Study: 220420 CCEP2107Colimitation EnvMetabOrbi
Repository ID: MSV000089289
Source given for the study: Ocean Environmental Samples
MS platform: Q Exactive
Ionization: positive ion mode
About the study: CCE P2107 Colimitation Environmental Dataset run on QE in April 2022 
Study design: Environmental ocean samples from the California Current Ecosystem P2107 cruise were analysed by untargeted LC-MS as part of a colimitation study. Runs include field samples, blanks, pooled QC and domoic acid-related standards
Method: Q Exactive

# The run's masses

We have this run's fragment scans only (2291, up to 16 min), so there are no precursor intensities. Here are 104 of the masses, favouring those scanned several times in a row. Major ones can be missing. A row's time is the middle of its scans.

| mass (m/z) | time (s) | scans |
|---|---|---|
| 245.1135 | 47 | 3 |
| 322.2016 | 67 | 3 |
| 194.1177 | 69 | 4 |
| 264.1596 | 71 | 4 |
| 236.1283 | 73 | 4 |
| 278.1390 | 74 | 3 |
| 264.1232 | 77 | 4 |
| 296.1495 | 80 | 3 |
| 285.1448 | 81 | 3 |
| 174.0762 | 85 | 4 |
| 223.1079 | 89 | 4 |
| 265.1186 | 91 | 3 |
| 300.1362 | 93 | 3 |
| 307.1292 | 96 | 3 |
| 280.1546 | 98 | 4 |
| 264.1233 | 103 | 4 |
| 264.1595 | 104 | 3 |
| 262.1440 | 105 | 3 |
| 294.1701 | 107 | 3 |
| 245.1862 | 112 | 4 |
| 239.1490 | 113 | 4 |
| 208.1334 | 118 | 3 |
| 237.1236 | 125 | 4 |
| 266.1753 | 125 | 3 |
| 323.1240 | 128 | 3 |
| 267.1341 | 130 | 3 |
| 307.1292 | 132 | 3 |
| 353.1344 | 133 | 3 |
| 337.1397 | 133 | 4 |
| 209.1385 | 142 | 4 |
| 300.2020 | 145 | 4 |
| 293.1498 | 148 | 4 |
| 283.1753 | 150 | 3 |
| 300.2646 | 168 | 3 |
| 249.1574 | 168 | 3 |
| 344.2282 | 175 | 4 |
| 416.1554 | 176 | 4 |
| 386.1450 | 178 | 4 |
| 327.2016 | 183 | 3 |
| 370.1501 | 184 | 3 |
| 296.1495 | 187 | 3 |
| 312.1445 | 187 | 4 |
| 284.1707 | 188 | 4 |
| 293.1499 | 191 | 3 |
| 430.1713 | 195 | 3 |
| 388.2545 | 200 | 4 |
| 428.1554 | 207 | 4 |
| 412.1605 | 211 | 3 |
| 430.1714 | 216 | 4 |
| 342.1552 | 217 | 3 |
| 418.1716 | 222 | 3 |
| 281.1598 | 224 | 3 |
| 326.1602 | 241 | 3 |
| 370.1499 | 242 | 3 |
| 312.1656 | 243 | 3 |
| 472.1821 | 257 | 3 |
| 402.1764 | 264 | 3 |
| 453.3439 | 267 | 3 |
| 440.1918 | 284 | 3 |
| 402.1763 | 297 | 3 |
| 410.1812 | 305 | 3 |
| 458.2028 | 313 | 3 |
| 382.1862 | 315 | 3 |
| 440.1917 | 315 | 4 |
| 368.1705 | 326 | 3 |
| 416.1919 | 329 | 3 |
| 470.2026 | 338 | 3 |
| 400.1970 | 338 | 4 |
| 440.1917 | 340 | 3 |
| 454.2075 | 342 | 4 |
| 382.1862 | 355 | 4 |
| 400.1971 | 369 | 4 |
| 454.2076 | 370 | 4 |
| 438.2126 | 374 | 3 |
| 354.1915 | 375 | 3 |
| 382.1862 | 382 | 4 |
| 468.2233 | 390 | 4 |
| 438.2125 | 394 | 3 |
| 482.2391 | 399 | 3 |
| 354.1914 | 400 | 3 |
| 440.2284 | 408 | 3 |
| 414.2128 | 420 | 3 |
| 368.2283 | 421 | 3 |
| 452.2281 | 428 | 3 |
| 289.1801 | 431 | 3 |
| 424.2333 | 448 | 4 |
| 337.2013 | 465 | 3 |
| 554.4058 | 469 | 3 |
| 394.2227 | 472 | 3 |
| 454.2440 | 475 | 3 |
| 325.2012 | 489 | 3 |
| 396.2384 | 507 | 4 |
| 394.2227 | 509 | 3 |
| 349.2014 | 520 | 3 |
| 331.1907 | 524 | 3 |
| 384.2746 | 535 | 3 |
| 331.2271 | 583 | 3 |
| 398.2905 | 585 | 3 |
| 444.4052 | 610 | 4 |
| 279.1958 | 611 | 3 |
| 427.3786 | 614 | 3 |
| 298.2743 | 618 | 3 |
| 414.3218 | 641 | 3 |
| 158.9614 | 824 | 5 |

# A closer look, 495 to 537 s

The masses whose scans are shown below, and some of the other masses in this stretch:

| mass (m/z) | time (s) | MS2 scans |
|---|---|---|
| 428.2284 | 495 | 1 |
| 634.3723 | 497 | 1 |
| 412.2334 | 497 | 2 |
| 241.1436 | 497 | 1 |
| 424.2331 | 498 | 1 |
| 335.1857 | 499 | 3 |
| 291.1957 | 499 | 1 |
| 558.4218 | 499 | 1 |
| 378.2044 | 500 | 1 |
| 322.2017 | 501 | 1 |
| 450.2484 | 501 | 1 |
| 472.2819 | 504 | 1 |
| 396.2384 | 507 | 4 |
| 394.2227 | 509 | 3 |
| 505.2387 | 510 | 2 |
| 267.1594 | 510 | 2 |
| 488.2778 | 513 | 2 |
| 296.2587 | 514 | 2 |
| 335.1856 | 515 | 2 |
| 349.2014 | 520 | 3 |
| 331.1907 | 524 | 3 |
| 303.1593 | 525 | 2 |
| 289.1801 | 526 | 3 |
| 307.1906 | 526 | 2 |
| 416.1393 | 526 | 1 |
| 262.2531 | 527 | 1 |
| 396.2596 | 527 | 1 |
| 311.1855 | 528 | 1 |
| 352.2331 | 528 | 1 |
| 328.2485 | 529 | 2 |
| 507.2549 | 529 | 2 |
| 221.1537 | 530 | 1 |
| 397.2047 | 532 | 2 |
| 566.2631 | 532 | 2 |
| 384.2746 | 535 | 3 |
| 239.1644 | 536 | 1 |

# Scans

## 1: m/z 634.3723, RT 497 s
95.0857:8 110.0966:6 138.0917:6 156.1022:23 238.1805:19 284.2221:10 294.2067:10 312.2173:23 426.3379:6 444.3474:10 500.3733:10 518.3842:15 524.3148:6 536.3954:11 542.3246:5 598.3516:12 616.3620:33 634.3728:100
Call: Neutral losses: H2O to 616.3620, 2 H2O to 598.3516. Candidate ion formulas, none certain: C36H53NNaO7+, score 0.53; C33H57KNO8+, score 0.47. If right, neutral C36H53NO7, [M+Na]+. If C36H53NNaO7+: assigned ions: 616.3620 C36H51NNaO6+, 542.3246 C33H45NNaO4+, 500.3733 C31H50NO4+, 444.3474 C28H46NO3+, 426.3379 C28H44NO2+, 312.2173 C17H30NO4+, 294.2067 C17H28NO3+, 284.2221 C16H30NO3+, 238.1805 C14H24NO2+, 156.1022 C8H14NO2+, 138.0917 C8H12NO+, 110.0966 C7H12N+, 95.0857 C7H11+.

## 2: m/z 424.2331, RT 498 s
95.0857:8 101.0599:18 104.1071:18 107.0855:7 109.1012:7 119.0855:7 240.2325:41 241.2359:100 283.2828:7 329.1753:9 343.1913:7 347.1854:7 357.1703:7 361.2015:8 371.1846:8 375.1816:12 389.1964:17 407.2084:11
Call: Composition C22H34NO7+; not identified further.

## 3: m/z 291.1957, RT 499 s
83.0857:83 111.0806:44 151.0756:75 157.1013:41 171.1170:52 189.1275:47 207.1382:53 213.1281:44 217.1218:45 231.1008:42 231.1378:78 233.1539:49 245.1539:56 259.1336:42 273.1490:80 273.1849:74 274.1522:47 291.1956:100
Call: Ion C18H27O3+, likely [M+H]+ of C18H26O3; structure open.
Peak assignments:
  291.1956 = C18H27O3+ precursor
  273.1849 = C18H25O2+ loss of H2O
  245.1539 = C16H21O2+ loss of C2H6O
  233.1539 = C15H21O2+ loss of C3H6O
  231.1378 = C15H19O2+ loss of C3H8O
  217.1218 = C14H17O2+ loss of C4H10O
  213.1281 = C15H17O+
  207.1382 = C13H19O2+ loss of C5H8O
  189.1275 = C13H17O+ loss of C5H10O2
  171.1170 = C13H15+ loss of C5H12O3
  157.1013 = C12H13+ loss of C6H14O3
  151.0756 = C9H11O2+ loss of C9H16O
  111.0806 = C7H11O+ loss of C11H16O2
  83.0857 = C6H11+

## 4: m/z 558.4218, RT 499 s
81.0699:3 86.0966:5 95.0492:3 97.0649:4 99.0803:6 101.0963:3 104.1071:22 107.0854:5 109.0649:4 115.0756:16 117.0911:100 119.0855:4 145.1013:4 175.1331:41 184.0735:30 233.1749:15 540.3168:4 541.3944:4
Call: Small ions: 117.0911 C6H13O2+, 115.0756 C6H11O2+, 104.1071 C5H14NO+, 99.0803 C6H11O+. Often a marker: 104.1071 (choline); isomers are possible.

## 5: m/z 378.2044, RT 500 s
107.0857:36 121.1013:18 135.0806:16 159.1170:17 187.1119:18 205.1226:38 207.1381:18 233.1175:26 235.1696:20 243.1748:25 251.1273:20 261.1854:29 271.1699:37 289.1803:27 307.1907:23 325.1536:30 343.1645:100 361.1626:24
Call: Ion formula probably C18H33ClNO5+.
Peak assignments:
  261.1854 = C17H25O2+
  243.1748 = C17H23O+
  235.1696 = C15H23O2+
  207.1381 = C13H19O2+
  205.1226 = C13H17O2+
  187.1119 = C13H15O+
  159.1170 = C12H15+
  135.0806 = C9H11O+
  121.1013 = C9H13+
  107.0857 = C8H11+

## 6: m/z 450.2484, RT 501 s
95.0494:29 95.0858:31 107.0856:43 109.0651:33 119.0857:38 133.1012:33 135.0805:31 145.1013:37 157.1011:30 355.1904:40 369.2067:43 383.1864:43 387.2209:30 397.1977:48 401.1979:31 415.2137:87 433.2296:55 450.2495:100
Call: Ion C24H36NO7+, likely [M+NH4]+ of C24H32O7; structure open. This scan alone may not settle the call.
Peak assignments:
  450.2495 = C24H36NO7+ precursor
  383.1864 = C23H27O5+
  369.2067 = C23H29O4+
  355.1904 = C22H27O4+
  157.1011 = C12H13+
  145.1013 = C11H13+
  135.0805 = C9H11O+
  133.1012 = C10H13+
  119.0857 = C9H11+
  109.0651 = C7H9O+
  107.0856 = C8H11+
  95.0858 = C7H11+
  95.0494 = C6H7O+

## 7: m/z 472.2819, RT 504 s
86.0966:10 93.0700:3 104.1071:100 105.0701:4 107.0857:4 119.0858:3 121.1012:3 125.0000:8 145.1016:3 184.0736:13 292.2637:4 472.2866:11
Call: Small ions: 104.1071 C5H14NO+, 86.0966 C5H12N+. Often a marker: 104.1071 (choline); isomers are possible. Candidate ion formulas, none certain: C24H43NO6P+, score 0.23.

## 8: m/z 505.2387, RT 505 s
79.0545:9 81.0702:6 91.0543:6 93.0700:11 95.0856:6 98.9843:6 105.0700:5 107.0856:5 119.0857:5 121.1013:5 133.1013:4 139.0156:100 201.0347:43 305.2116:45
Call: Small ions: 119.0857 C9H11+, 95.0856 C7H11+, 93.0700 C7H9+, 91.0543 C7H7+, 81.0702 C6H9+, 79.0545 C6H7+.

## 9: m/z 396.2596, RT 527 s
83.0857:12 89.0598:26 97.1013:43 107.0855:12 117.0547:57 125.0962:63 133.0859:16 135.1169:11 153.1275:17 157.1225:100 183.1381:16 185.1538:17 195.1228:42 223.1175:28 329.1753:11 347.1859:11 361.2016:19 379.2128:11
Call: Ion C18H38NO8+, likely [M+NH4]+ of C18H34O8; structure open.
Peak assignments:
  223.1175 = C9H19O6+ loss of C9H19NO2
  195.1228 = C8H19O5+
  185.1538 = C11H21O2+
  183.1381 = C11H19O2+
  157.1225 = C9H17O2+
  153.1275 = C10H17O+
  135.1169 = C10H15+
  133.0859 = C6H13O3+
  125.0962 = C8H13O+
  117.0547 = C5H9O3+
  107.0855 = C8H11+
  97.1013 = C7H13+
  89.0598 = C4H9O2+
  83.0857 = C6H11+

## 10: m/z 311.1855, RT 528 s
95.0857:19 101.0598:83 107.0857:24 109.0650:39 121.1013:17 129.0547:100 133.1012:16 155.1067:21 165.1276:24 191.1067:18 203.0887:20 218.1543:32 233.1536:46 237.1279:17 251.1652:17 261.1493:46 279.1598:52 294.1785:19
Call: Composition C17H27O5+; not identified further.
Peak assignments:
  279.1598 = C16H23O4+ loss of CH4O
  261.1493 = C16H21O3+
  251.1652 = C15H23O3+ loss of C2H4O2
  233.1536 = C15H21O2+ loss of C2H6O3
  191.1067 = C12H15O2+ loss of C5H12O3
  165.1276 = C11H17O+ loss of C6H10O4
  155.1067 = C9H15O2+ loss of C8H12O3
  133.1012 = C10H13+ loss of C7H14O5
  129.0547 = C6H9O3+ loss of C11H18O2
  121.1013 = C9H13+ loss of C8H14O5
  109.0650 = C7H9O+
  107.0857 = C8H11+
  101.0598 = C5H9O2+
  95.0857 = C7H11+

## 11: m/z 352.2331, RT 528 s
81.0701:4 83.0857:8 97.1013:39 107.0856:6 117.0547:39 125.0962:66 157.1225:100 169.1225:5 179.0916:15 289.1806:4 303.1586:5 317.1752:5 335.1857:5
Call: Ion C16H34NO7+, likely [M+NH4]+ of C16H30O7; structure open.
Peak assignments:
  179.0916 = C7H15O5+ loss of C9H19NO2
  169.1225 = C10H17O2+
  157.1225 = C9H17O2+ loss of C7H17NO5
  125.0962 = C8H13O+
  117.0547 = C5H9O3+
  107.0856 = C8H11+
  97.1013 = C7H13+
  83.0857 = C6H11+

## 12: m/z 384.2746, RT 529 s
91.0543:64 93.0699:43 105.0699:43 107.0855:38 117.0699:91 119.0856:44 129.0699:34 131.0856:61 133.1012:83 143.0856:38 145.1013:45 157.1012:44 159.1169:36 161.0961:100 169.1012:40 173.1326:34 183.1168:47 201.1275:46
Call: Composition C21H38NO5+; not identified further.
Peak assignments:
  201.1275 = C14H17O+
  183.1168 = C14H15+
  173.1326 = C13H17+
  169.1012 = C13H13+
  161.0961 = C11H13O+
  159.1169 = C12H15+
  157.1012 = C12H13+
  145.1013 = C11H13+
  143.0856 = C11H11+
  133.1012 = C10H13+
  131.0856 = C10H11+
  129.0699 = C10H9+
  119.0856 = C9H11+
  117.0699 = C9H9+
  107.0855 = C8H11+
  105.0699 = C8H9+
  93.0699 = C7H9+
  91.0543 = C7H7+

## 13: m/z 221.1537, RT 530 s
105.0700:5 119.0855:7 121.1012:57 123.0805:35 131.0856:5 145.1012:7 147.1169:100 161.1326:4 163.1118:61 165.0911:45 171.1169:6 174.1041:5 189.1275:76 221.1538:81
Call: Composition C14H21O2+; not identified further.
Peak assignments:
  221.1538 = C14H21O2+ precursor
  189.1275 = C13H17O+ loss of CH4O
  171.1169 = C13H15+
  165.0911 = C10H13O2+ loss of C4H8
  163.1118 = C11H15O+ loss of C3H6O
  147.1169 = C11H15+ loss of C3H6O2
  145.1012 = C11H13+ loss of C3H8O2
  131.0856 = C10H11+ loss of C4H10O2
  123.0805 = C8H11O+ loss of C6H10O
  121.1012 = C9H13+ loss of C5H8O2
  119.0855 = C9H11+ loss of C5H10O2
  105.0700 = C8H9+ loss of C6H12O2

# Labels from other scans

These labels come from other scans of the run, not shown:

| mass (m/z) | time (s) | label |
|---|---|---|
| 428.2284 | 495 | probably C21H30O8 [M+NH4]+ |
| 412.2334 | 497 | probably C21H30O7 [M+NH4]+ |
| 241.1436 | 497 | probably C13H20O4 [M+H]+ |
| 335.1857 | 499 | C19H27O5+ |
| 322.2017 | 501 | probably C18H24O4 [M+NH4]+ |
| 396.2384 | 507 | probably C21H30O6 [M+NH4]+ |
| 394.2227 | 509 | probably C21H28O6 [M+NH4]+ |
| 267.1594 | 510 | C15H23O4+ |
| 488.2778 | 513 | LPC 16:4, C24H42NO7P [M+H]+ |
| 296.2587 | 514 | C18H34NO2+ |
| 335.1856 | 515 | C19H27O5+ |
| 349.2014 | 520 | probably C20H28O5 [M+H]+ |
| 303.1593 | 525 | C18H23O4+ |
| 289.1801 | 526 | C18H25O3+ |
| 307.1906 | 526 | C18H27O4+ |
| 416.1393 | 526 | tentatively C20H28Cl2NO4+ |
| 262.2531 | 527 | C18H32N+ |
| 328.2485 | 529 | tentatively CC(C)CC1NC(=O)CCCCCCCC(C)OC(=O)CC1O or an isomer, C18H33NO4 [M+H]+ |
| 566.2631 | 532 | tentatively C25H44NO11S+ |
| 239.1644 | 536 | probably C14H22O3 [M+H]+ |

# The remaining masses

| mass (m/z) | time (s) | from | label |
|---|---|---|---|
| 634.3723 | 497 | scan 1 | not assigned |
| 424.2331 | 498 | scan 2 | probably C22H34NO7+ |
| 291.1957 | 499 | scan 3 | probably C18H26O3 [M+H]+ |
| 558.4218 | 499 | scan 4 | not assigned |
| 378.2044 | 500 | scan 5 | tentatively C18H33ClNO5+ |
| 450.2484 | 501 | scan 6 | probably C24H32O7 [M+NH4]+ |
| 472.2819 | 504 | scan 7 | not assigned |
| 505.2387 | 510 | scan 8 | not assigned |
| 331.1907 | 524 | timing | probably [M+H-H2O]+ of the molecule that gives 349.2014 (C20H28O5) |
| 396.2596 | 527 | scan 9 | probably C18H34O8 [M+NH4]+ |
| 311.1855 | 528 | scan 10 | C17H27O5+ |
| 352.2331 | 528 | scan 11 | probably C16H30O7 [M+NH4]+ |
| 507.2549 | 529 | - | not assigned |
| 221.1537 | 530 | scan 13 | C14H21O2+ |
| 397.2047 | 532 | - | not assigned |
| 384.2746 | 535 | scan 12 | C21H38NO5+ |

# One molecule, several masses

- At 520 s, 2 masses probably come from one molecule, C20H28O5: 349.2014 [M+H]+ and 331.1907 [M+H-H2O]+.